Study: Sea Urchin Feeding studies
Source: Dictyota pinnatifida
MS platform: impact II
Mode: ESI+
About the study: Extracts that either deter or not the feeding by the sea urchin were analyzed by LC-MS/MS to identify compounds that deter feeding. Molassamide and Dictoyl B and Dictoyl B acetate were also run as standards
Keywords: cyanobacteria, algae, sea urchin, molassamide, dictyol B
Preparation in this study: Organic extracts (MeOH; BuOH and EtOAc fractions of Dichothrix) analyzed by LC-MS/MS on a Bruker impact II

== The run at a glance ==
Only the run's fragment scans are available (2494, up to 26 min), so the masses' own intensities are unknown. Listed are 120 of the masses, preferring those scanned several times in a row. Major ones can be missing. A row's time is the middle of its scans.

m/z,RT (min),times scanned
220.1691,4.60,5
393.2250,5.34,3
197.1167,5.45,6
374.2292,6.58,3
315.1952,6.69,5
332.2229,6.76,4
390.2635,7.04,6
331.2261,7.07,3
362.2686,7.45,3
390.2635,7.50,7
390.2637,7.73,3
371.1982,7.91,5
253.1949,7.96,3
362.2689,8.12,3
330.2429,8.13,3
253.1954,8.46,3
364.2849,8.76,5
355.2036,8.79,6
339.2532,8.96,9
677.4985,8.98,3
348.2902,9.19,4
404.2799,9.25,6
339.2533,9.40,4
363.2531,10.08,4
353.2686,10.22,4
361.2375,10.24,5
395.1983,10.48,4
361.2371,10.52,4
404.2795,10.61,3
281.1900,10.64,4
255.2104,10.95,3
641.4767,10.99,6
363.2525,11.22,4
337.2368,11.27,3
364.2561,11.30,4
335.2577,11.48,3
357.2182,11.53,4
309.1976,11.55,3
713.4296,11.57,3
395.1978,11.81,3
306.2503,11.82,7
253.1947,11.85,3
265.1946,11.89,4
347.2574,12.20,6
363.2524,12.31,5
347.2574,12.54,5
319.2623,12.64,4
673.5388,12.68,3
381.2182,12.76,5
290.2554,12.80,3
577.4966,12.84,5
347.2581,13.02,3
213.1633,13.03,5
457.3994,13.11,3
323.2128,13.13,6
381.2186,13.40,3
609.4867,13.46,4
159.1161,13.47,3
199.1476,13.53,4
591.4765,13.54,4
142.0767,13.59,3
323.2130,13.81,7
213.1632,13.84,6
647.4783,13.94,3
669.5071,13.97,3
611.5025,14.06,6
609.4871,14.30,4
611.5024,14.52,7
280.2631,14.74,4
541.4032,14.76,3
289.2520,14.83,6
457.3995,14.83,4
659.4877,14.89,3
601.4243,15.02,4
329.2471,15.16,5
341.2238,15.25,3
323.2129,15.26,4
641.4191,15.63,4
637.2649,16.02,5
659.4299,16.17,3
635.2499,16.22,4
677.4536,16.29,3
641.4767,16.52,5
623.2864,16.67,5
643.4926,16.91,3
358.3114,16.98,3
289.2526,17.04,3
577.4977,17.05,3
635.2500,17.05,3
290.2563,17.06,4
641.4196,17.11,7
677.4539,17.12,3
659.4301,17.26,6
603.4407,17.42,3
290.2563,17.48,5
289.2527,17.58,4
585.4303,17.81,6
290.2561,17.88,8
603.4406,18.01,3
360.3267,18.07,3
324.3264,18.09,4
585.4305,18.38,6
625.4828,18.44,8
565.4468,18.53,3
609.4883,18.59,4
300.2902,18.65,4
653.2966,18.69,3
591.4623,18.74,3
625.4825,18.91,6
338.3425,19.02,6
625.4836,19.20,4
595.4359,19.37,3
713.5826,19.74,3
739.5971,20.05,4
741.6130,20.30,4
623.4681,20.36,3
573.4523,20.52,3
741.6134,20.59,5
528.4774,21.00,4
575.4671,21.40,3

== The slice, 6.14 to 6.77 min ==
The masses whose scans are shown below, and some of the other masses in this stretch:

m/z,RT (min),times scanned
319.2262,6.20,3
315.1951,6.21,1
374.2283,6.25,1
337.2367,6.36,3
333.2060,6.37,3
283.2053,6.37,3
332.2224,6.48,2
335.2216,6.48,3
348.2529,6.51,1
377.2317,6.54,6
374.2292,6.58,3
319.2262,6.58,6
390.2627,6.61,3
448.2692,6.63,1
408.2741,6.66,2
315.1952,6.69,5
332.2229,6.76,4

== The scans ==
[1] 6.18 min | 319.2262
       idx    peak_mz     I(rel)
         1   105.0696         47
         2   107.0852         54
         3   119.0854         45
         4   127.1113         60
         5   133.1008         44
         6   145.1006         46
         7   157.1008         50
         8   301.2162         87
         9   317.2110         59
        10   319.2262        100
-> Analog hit: pregnenolone | CC(=O)C1CCC2C3CC=C4CC(O)CCC4(C)C3CCC12C | [M+H]+ | delta +1.9793 | +O -CH2. (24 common, 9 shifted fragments) Formula C20H30O3, [M+H]+. The link is tentative.
Peak assignments: m/z 105.0696 C8H9+; m/z 107.0852 C8H11+; m/z 119.0854 C9H11+; m/z 301.2162 C20H29O2+ loss of H2O; m/z 319.2262 C20H31O3+ precursor

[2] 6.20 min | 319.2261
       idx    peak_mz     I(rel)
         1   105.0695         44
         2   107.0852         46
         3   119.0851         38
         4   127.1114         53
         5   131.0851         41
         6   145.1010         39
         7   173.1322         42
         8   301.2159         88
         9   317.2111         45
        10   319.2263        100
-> Ion formula C20H31O3+; adduct and structure open. (p = 0.99).
Peak assignments: m/z 105.0695 C8H9+; m/z 107.0852 C8H11+; m/z 119.0851 C9H11+; m/z 301.2159 C20H29O2+ loss of H2O; m/z 319.2263 C20H31O3+ precursor

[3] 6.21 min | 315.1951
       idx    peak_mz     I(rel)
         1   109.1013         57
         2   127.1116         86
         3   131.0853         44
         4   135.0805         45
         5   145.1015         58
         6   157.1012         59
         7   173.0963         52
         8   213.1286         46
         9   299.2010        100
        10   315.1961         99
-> Ion formula C20H27O3+; adduct and structure open. (p = 1.00).
Peak assignments: m/z 109.1013 C8H13+; m/z 135.0805 C9H11O+ loss of C11H16O2; m/z 173.0963 C12H13O+ loss of C8H14O2; m/z 315.1961 C20H27O3+ precursor

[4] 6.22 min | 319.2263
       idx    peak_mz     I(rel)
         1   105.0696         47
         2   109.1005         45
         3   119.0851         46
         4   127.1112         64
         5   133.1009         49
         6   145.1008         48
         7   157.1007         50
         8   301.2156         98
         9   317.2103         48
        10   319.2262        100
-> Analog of 15-deoxy-PGJ2 (CCCCCC=CC=C1C(=O)C=CC1CC=CCCCC(=O)O); mass difference +2.0157, +H2. (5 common, 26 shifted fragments) Formula C20H30O3, [M+H]+. The link is tentative.
Peak assignments: m/z 105.0696 C8H9+; m/z 109.1005 C8H13+; m/z 119.0851 C9H11+; m/z 301.2156 C20H29O2+ loss of H2O; m/z 319.2262 C20H31O3+ precursor

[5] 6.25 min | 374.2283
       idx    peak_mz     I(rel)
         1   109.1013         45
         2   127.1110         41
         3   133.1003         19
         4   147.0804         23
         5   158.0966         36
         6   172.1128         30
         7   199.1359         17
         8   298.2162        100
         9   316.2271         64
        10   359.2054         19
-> Fragments with one fitting formula: 158.0966 C11H12N+, 109.1013 C8H13+. Formula: undetermined. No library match.

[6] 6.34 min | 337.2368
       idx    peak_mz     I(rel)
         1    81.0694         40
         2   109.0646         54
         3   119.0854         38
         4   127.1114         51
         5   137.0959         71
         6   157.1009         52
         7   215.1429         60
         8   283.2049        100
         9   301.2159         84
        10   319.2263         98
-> Likely formula C20H32O4 ([M+H]+, ion C20H33O4+). (p = 0.77).
Peak assignments: m/z 81.0694 C6H9+; m/z 109.0646 C7H9O+; m/z 119.0854 C9H11+; m/z 137.0959 C9H13O+; m/z 283.2049 C20H27O+ loss of 3 H2O; m/z 301.2159 C20H29O2+ loss of 2 H2O; m/z 319.2263 C20H31O3+ loss of H2O

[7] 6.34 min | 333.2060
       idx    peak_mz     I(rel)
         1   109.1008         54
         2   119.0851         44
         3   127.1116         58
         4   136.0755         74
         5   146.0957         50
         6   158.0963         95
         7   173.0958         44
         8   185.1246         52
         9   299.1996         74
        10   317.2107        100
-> Likely formula C20H28O4 ([M+H]+, ion C20H29O4+).

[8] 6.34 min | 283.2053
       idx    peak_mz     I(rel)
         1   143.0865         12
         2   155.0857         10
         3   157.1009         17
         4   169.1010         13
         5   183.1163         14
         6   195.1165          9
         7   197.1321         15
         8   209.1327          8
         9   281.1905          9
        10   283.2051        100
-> Ion formula C20H27O+; adduct and structure open. (p = 0.99).
Peak assignments: m/z 155.0857 C12H11+ loss of C8H16O; m/z 195.1165 C15H15+ loss of C5H12O; m/z 209.1327 C16H17+ loss of C4H10O; m/z 283.2051 C20H27O+ precursor

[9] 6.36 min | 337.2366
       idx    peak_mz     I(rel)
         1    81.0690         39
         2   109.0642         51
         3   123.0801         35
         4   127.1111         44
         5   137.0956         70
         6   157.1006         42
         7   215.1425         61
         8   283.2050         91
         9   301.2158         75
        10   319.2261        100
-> Likely formula C20H32O4 ([M+H]+, ion C20H33O4+). (p = 0.77).
Peak assignments: m/z 81.0690 C6H9+; m/z 109.0642 C7H9O+; m/z 123.0801 C8H11O+; m/z 137.0956 C9H13O+; m/z 283.2050 C20H27O+ loss of 3 H2O; m/z 301.2158 C20H29O2+ loss of 2 H2O; m/z 319.2261 C20H31O3+ loss of H2O

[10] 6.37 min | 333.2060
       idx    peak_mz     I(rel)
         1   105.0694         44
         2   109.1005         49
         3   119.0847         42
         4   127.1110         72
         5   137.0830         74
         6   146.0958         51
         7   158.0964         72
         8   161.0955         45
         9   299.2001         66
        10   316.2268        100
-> Likely formula C20H28O4 ([M+H]+, ion C20H29O4+). (p = 0.76).
Peak assignments: m/z 105.0694 C8H9+; m/z 109.1005 C8H13+; m/z 119.0847 C9H11+; m/z 161.0955 C11H13O+ loss of C9H16O3

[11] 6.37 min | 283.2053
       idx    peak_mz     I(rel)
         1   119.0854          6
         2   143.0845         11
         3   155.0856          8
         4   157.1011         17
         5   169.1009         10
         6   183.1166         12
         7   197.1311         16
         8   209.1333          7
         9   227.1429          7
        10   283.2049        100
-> Ion formula C20H27O+; adduct and structure open. (p = 0.99).
Peak assignments: m/z 119.0854 C9H11+ loss of C11H16O; m/z 155.0856 C12H11+ loss of C8H16O; m/z 227.1429 C16H19O+ loss of C4H8; m/z 283.2049 C20H27O+ precursor

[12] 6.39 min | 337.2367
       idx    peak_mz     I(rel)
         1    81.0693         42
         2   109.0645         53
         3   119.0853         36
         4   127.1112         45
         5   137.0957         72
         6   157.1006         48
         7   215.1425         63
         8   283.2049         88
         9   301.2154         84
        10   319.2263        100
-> Likely formula C20H32O4 ([M+H]+, ion C20H33O4+). (p = 0.77).
Peak assignments: m/z 81.0693 C6H9+; m/z 109.0645 C7H9O+; m/z 119.0853 C9H11+; m/z 137.0957 C9H13O+; m/z 283.2049 C20H27O+ loss of 3 H2O; m/z 301.2154 C20H29O2+ loss of 2 H2O; m/z 319.2263 C20H31O3+ loss of H2O

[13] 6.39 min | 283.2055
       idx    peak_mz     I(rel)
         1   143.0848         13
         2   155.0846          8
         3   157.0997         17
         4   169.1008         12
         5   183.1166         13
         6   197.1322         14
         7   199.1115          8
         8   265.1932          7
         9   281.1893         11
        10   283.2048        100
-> Ion formula C20H27O+; adduct and structure open. (p = 0.99).
Peak assignments: m/z 155.0846 C12H11+ loss of C8H16O; m/z 199.1115 C14H15O+ loss of C6H12; m/z 265.1932 C20H25+ loss of H2O; m/z 283.2048 C20H27O+ precursor

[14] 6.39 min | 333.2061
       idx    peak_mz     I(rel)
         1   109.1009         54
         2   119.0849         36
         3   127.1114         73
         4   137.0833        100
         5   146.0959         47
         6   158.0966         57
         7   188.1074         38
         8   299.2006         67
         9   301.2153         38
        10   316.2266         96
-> Likely formula C20H28O4 ([M+H]+, ion C20H29O4+). (p = 0.77).
Peak assignments: m/z 109.1009 C8H13+; m/z 119.0849 C9H11+

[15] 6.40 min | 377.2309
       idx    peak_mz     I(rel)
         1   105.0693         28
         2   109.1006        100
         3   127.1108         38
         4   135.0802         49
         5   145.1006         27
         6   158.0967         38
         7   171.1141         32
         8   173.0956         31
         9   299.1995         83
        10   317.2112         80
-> Ion formula C22H33O5+; adduct and structure open. (p = 1.00).
Peak assignments: m/z 105.0693 C8H9+; m/z 109.1006 C8H13+; m/z 135.0802 C9H11O+; m/z 173.0956 C12H13O+; m/z 299.1995 C20H27O2+ loss of C2H6O3; m/z 317.2112 C20H29O3+ loss of C2H4O2

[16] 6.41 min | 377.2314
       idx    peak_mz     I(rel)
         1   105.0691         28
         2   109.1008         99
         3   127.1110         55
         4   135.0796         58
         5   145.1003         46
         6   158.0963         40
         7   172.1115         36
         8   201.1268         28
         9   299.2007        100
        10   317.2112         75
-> Ion formula C22H33O5+; adduct and structure open. (p = 1.00).
Peak assignments: m/z 105.0691 C8H9+; m/z 109.1008 C8H13+; m/z 135.0796 C9H11O+; m/z 201.1268 C14H17O+ loss of C8H16O4; m/z 299.2007 C20H27O2+ loss of C2H6O3; m/z 317.2112 C20H29O3+ loss of C2H4O2

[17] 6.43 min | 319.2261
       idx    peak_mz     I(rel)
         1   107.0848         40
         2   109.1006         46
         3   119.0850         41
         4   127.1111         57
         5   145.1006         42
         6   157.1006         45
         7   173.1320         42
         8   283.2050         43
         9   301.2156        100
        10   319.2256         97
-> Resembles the [M+H]+ spectrum of 8-hydroxy-11-(hydroxymethyl)-1,5,11-trimethyltricyclo[6.2.1.02,6]undec-2-en-9-one (CC1CC=C2C1CC1(O)C(=O)CC2(C)C1(C)CO, m/z 251.1642); the precursor differs by +C5H8. 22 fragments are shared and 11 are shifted. Formula C20H30O3, [M+H]+. The formula is firmer than the structure.
Peak assignments: m/z 107.0848 C8H11+; m/z 109.1006 C8H13+; m/z 119.0850 C9H11+; m/z 283.2050 C20H27O+ loss of 2 H2O; m/z 301.2156 C20H29O2+ loss of H2O; m/z 319.2256 C20H31O3+ precursor

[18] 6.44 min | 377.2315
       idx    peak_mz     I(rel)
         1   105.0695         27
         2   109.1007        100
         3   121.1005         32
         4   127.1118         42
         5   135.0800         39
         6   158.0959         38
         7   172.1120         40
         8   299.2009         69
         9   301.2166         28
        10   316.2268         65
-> Ion formula C22H33O5+; adduct and structure open. (p = 1.00).
Peak assignments: m/z 105.0695 C8H9+; m/z 109.1007 C8H13+; m/z 135.0800 C9H11O+; m/z 299.2009 C20H27O2+ loss of C2H6O3; m/z 301.2166 C20H29O2+ loss of C2H4O3

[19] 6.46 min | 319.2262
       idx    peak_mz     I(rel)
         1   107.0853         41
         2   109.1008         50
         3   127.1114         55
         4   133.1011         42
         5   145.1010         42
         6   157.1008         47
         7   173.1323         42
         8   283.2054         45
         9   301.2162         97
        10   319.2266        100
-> Level 3: related to the [M+H]+ ion of pregnenolone, CC(=O)C1CCC2C3CC=C4CC(O)CCC4(C)C3CCC12C, with +O -CH2 (+1.9793 Da). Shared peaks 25, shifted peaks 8. That gives C20H30O3 ([M+H]+). Treat the relationship as a lead only.
Peak assignments: m/z 107.0853 C8H11+; m/z 109.1008 C8H13+; m/z 283.2054 C20H27O+ loss of 2 H2O; m/z 301.2162 C20H29O2+ loss of H2O; m/z 319.2266 C20H31O3+ precursor

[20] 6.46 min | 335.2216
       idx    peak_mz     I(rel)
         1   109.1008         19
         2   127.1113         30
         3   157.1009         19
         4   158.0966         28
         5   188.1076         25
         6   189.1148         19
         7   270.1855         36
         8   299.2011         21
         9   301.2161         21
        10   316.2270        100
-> Likely formula C20H30O4 ([M+H]+, ion C20H31O4+).

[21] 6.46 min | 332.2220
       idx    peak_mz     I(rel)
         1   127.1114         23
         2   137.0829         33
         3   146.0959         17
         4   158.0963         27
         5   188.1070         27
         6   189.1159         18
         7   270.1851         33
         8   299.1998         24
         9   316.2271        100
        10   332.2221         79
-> Ion formula C20H30NO3+; adduct and structure open. Another ion of the same compound would help confirm this. (p = 0.91).
Peak assignments: m/z 158.0963 C11H12N+ loss of C9H18O3; m/z 188.1070 C12H14NO+ loss of C8H16O2; m/z 270.1851 C18H24NO+ loss of C2H6O2; m/z 332.2221 C20H30NO3+ precursor

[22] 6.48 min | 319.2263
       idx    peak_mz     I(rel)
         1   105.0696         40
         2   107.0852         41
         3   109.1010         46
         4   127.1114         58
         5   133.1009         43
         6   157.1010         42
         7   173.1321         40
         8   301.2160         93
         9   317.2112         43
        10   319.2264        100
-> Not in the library, but it fragments like 8-hydroxy-11-(hydroxymethyl)-1,5,11-trimethyltricyclo[6.2.1.02,6]undec-2-en-9-one (CC1CC=C2C1CC1(O)C(=O)CC2(C)C1(C)CO) offset by +68.0626 = +C5H8. (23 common, 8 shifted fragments) So [M+H]+ of C20H30O3. The link is tentative.
Peak assignments: m/z 105.0696 C8H9+; m/z 107.0852 C8H11+; m/z 109.1010 C8H13+; m/z 301.2160 C20H29O2+ loss of H2O; m/z 319.2264 C20H31O3+ precursor

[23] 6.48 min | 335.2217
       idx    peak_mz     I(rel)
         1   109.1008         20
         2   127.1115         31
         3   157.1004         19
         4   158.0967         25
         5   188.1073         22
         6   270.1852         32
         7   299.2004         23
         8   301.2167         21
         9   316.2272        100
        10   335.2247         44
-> Likely formula C20H30O4 ([M+H]+, ion C20H31O4+).

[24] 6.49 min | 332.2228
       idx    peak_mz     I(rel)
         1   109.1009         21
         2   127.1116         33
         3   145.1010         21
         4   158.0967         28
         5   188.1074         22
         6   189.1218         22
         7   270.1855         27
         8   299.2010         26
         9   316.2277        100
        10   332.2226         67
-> Tentative formulas, best first: C20H30NO3+, score 0.76. If right, neutral C20H29NO3, [M+H]+. Under C20H30NO3+: assigned ions: 270.1855 C18H24NO+, 188.1074 C12H14NO+, 158.0967 C11H12N+, 109.1009 C8H13+. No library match.

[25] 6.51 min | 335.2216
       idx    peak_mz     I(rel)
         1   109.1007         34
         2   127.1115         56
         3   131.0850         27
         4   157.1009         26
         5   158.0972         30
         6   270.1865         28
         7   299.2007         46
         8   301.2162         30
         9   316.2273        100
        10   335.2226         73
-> Likely formula C20H30O4 ([M+H]+, ion C20H31O4+). (p = 0.80).
Peak assignments: m/z 109.1007 C8H13+; m/z 299.2007 C20H27O2+ loss of 2 H2O; m/z 335.2226 C20H31O4+ precursor

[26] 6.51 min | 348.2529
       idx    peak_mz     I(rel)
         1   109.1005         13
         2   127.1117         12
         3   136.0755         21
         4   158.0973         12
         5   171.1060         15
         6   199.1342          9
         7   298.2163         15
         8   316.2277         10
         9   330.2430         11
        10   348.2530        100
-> Ion formula C21H34NO3+; adduct and structure open. (p = 0.98).
Peak assignments: m/z 109.1005 C8H13+; m/z 136.0755 C8H10NO+; m/z 199.1342 C14H17N+•; m/z 298.2163 C20H28NO+; m/z 316.2277 C20H30NO2+ loss of CH4O; m/z 330.2430 C21H32NO2+ loss of H2O; m/z 348.2530 C21H34NO3+ precursor

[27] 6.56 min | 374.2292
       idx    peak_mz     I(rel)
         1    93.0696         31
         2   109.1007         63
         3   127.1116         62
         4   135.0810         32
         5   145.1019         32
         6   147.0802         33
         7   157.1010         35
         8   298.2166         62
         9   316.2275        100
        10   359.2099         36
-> Fragments with one fitting formula: 109.1007 C8H13+, 93.0696 C7H9+. Formula: undetermined. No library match.

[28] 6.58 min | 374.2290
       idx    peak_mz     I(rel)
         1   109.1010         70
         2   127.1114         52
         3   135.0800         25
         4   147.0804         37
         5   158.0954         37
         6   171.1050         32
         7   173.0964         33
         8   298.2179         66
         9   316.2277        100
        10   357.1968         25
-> Fragments with one fitting formula: 158.0954 C11H12N+, 135.0800 C9H11O+, 109.1010 C8H13+. Formula: undetermined. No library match.

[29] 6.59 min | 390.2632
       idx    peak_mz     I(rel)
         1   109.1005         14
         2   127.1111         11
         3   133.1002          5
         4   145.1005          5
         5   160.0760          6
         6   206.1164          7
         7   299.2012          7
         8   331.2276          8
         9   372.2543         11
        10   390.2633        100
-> Likely formula C23H35NO4 ([M+H]+, ion C23H36NO4+). (p = 0.85).
Peak assignments: m/z 109.1005 C8H13+; m/z 160.0760 C10H10NO+; m/z 206.1164 C12H16NO2+ loss of C11H20O2; m/z 299.2012 C20H27O2+ loss of C3H9NO2; m/z 390.2633 C23H36NO4+ precursor

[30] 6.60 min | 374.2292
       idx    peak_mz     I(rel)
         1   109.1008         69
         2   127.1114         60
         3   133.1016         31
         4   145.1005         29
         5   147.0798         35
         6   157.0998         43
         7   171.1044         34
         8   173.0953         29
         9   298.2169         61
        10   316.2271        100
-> Fragments with one fitting formula: 109.1008 C8H13+. Formula: undetermined. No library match.

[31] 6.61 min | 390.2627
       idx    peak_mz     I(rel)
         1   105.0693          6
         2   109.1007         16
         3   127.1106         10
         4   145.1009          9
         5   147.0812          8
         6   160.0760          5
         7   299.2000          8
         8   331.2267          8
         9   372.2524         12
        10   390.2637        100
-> Ion formula C23H36NO4+; adduct and structure open. (p = 1.00).
Peak assignments: m/z 105.0693 C8H9+; m/z 109.1007 C8H13+; m/z 160.0760 C10H10NO+; m/z 299.2000 C20H27O2+ loss of C3H9NO2; m/z 331.2267 C21H31O3+ loss of C2H5NO; m/z 372.2524 C23H34NO3+ loss of H2O; m/z 390.2637 C23H36NO4+ precursor

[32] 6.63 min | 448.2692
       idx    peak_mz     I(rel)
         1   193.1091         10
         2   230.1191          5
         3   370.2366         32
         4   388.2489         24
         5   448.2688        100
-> Tentative composition C25H38NO6+. (p = 0.89).
Ranked candidates for C25H37NO6 [M+H]+: COC(=O)C1CC23C4C5CC(O)C2(COC(C)=O)C(CCC2CCC1C23O)CN4CC5C: 0.26; CCC1C2OC(=O)C(C)C2C2(C)CC(C3CC(C)C(=O)O3)N3CCCCC1C32OC(C)=O: 0.05; none of these: 0.69
Peak assignments: m/z 193.1091 C11H15NO2+•; m/z 370.2366 C23H32NO3+ loss of C2H6O3; m/z 388.2489 C23H34NO4+ loss of C2H4O2; m/z 448.2688 C25H38NO6+ precursor

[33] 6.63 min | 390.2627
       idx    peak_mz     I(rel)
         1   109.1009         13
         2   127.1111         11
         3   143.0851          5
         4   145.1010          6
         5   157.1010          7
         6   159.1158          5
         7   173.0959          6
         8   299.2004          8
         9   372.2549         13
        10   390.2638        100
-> Tentative composition C23H36NO4+. (p = 0.84).
Peak assignments: m/z 109.1009 C8H13+; m/z 173.0959 C12H13O+; m/z 299.2004 C20H27O2+ loss of C3H9NO2; m/z 390.2638 C23H36NO4+ precursor

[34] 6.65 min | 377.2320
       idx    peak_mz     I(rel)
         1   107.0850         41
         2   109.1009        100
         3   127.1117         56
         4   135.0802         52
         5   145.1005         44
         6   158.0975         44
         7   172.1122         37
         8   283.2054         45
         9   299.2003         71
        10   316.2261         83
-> Likely formula C22H32O5 ([M+H]+, ion C22H33O5+). (p = 0.73).
Peak assignments: m/z 107.0850 C8H11+; m/z 109.1009 C8H13+; m/z 135.0802 C9H11O+; m/z 283.2054 C20H27O+ loss of C2H6O4; m/z 299.2003 C20H27O2+ loss of C2H6O3

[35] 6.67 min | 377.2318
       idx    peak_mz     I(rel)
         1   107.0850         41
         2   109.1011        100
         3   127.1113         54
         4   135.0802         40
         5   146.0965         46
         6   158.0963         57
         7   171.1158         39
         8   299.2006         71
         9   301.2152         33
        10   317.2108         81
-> Likely formula C22H32O5 ([M+H]+, ion C22H33O5+). (p = 0.78).
Peak assignments: m/z 107.0850 C8H11+; m/z 109.1011 C8H13+; m/z 135.0802 C9H11O+; m/z 299.2006 C20H27O2+ loss of C2H6O3; m/z 301.2152 C20H29O2+ loss of C2H4O3; m/z 317.2108 C20H29O3+ loss of C2H4O2

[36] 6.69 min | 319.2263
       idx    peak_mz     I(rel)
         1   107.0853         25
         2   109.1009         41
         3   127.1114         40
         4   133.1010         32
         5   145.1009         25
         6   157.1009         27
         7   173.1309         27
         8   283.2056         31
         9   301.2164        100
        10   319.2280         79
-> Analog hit: FA 18:2;O3 | [M+H-2H2O]+ | delta +26.0157 | +C2H2. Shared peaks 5, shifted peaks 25. That gives C20H31O3+. Treat the relationship as a lead only.
Peak assignments: m/z 107.0853 C8H11+; m/z 109.1009 C8H13+; m/z 283.2056 C20H27O+ loss of 2 H2O; m/z 301.2164 C20H29O2+ loss of H2O; m/z 319.2280 C20H31O3+ precursor

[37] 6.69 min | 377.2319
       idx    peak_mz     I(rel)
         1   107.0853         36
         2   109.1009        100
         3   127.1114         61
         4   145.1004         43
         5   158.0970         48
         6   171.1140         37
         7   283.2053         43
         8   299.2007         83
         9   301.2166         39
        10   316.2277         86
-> Likely formula C22H32O5 ([M+H]+, ion C22H33O5+). (p = 0.73).
Peak assignments: m/z 107.0853 C8H11+; m/z 109.1009 C8H13+; m/z 283.2053 C20H27O+ loss of C2H6O4; m/z 299.2007 C20H27O2+ loss of C2H6O3; m/z 301.2166 C20H29O2+ loss of C2H4O3

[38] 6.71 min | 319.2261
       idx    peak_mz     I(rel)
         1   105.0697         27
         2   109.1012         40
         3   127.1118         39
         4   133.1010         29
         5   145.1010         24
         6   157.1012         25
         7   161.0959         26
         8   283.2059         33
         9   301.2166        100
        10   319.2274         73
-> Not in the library, but it fragments like 15-deoxy-PGJ2 (CCCCCC=CC=C1C(=O)C=CC1CC=CCCCC(=O)O) offset by +2.0157 = +H2. (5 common, 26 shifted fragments) Likely C20H30O3, observed as [M+H]+. The link is tentative.
Peak assignments: m/z 105.0697 C8H9+; m/z 109.1012 C8H13+; m/z 161.0959 C11H13O+ loss of C9H18O2; m/z 283.2059 C20H27O+ loss of 2 H2O; m/z 301.2166 C20H29O2+ loss of H2O; m/z 319.2274 C20H31O3+ precursor

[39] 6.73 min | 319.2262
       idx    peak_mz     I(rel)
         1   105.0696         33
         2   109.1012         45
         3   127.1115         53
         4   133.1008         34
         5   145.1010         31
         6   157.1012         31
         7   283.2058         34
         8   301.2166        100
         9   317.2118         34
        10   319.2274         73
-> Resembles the [M+H]+ spectrum of 8-hydroxy-11-(hydroxymethyl)-1,5,11-trimethyltricyclo[6.2.1.02,6]undec-2-en-9-one (CC1CC=C2C1CC1(O)C(=O)CC2(C)C1(C)CO, m/z 251.1642); the precursor differs by +C5H8. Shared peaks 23, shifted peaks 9. Ion C20H31O3+, neutral C20H30O3. Treat the relationship as a lead only.
Peak assignments: m/z 105.0696 C8H9+; m/z 109.1012 C8H13+; m/z 283.2058 C20H27O+ loss of 2 H2O; m/z 301.2166 C20H29O2+ loss of H2O; m/z 319.2274 C20H31O3+ precursor

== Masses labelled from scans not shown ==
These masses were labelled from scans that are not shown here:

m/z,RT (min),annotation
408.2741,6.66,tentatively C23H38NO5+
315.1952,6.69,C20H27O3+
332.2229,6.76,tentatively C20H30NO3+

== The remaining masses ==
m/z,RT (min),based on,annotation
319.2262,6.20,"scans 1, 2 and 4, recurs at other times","probably C20H30O3 [M+H]+ (perhaps background, or a peak's tail)"
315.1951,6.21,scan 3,C20H27O3+
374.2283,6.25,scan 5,unlabelled
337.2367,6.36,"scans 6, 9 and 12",probably C20H32O4 [M+H]+
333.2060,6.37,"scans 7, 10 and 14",probably C20H28O4 [M+H]+
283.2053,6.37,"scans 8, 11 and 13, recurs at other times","C20H27O+ (perhaps background, or a peak's tail)"
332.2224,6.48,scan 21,probably C20H30NO3+
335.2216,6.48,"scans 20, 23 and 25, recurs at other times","probably C20H30O4 [M+H]+ (perhaps background, or a peak's tail)"
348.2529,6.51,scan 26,C21H34NO3+
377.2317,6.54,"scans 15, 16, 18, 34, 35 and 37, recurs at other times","probably C22H32O5 [M+H]+ (perhaps background, or a peak's tail)"
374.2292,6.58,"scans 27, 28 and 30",unlabelled
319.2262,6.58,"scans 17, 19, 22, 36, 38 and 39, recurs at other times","probably C20H30O3 [M+H]+ (perhaps background, or a peak's tail)"
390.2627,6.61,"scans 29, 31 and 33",probably C23H35NO4 [M+H]+
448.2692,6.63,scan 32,tentatively C25H38NO6+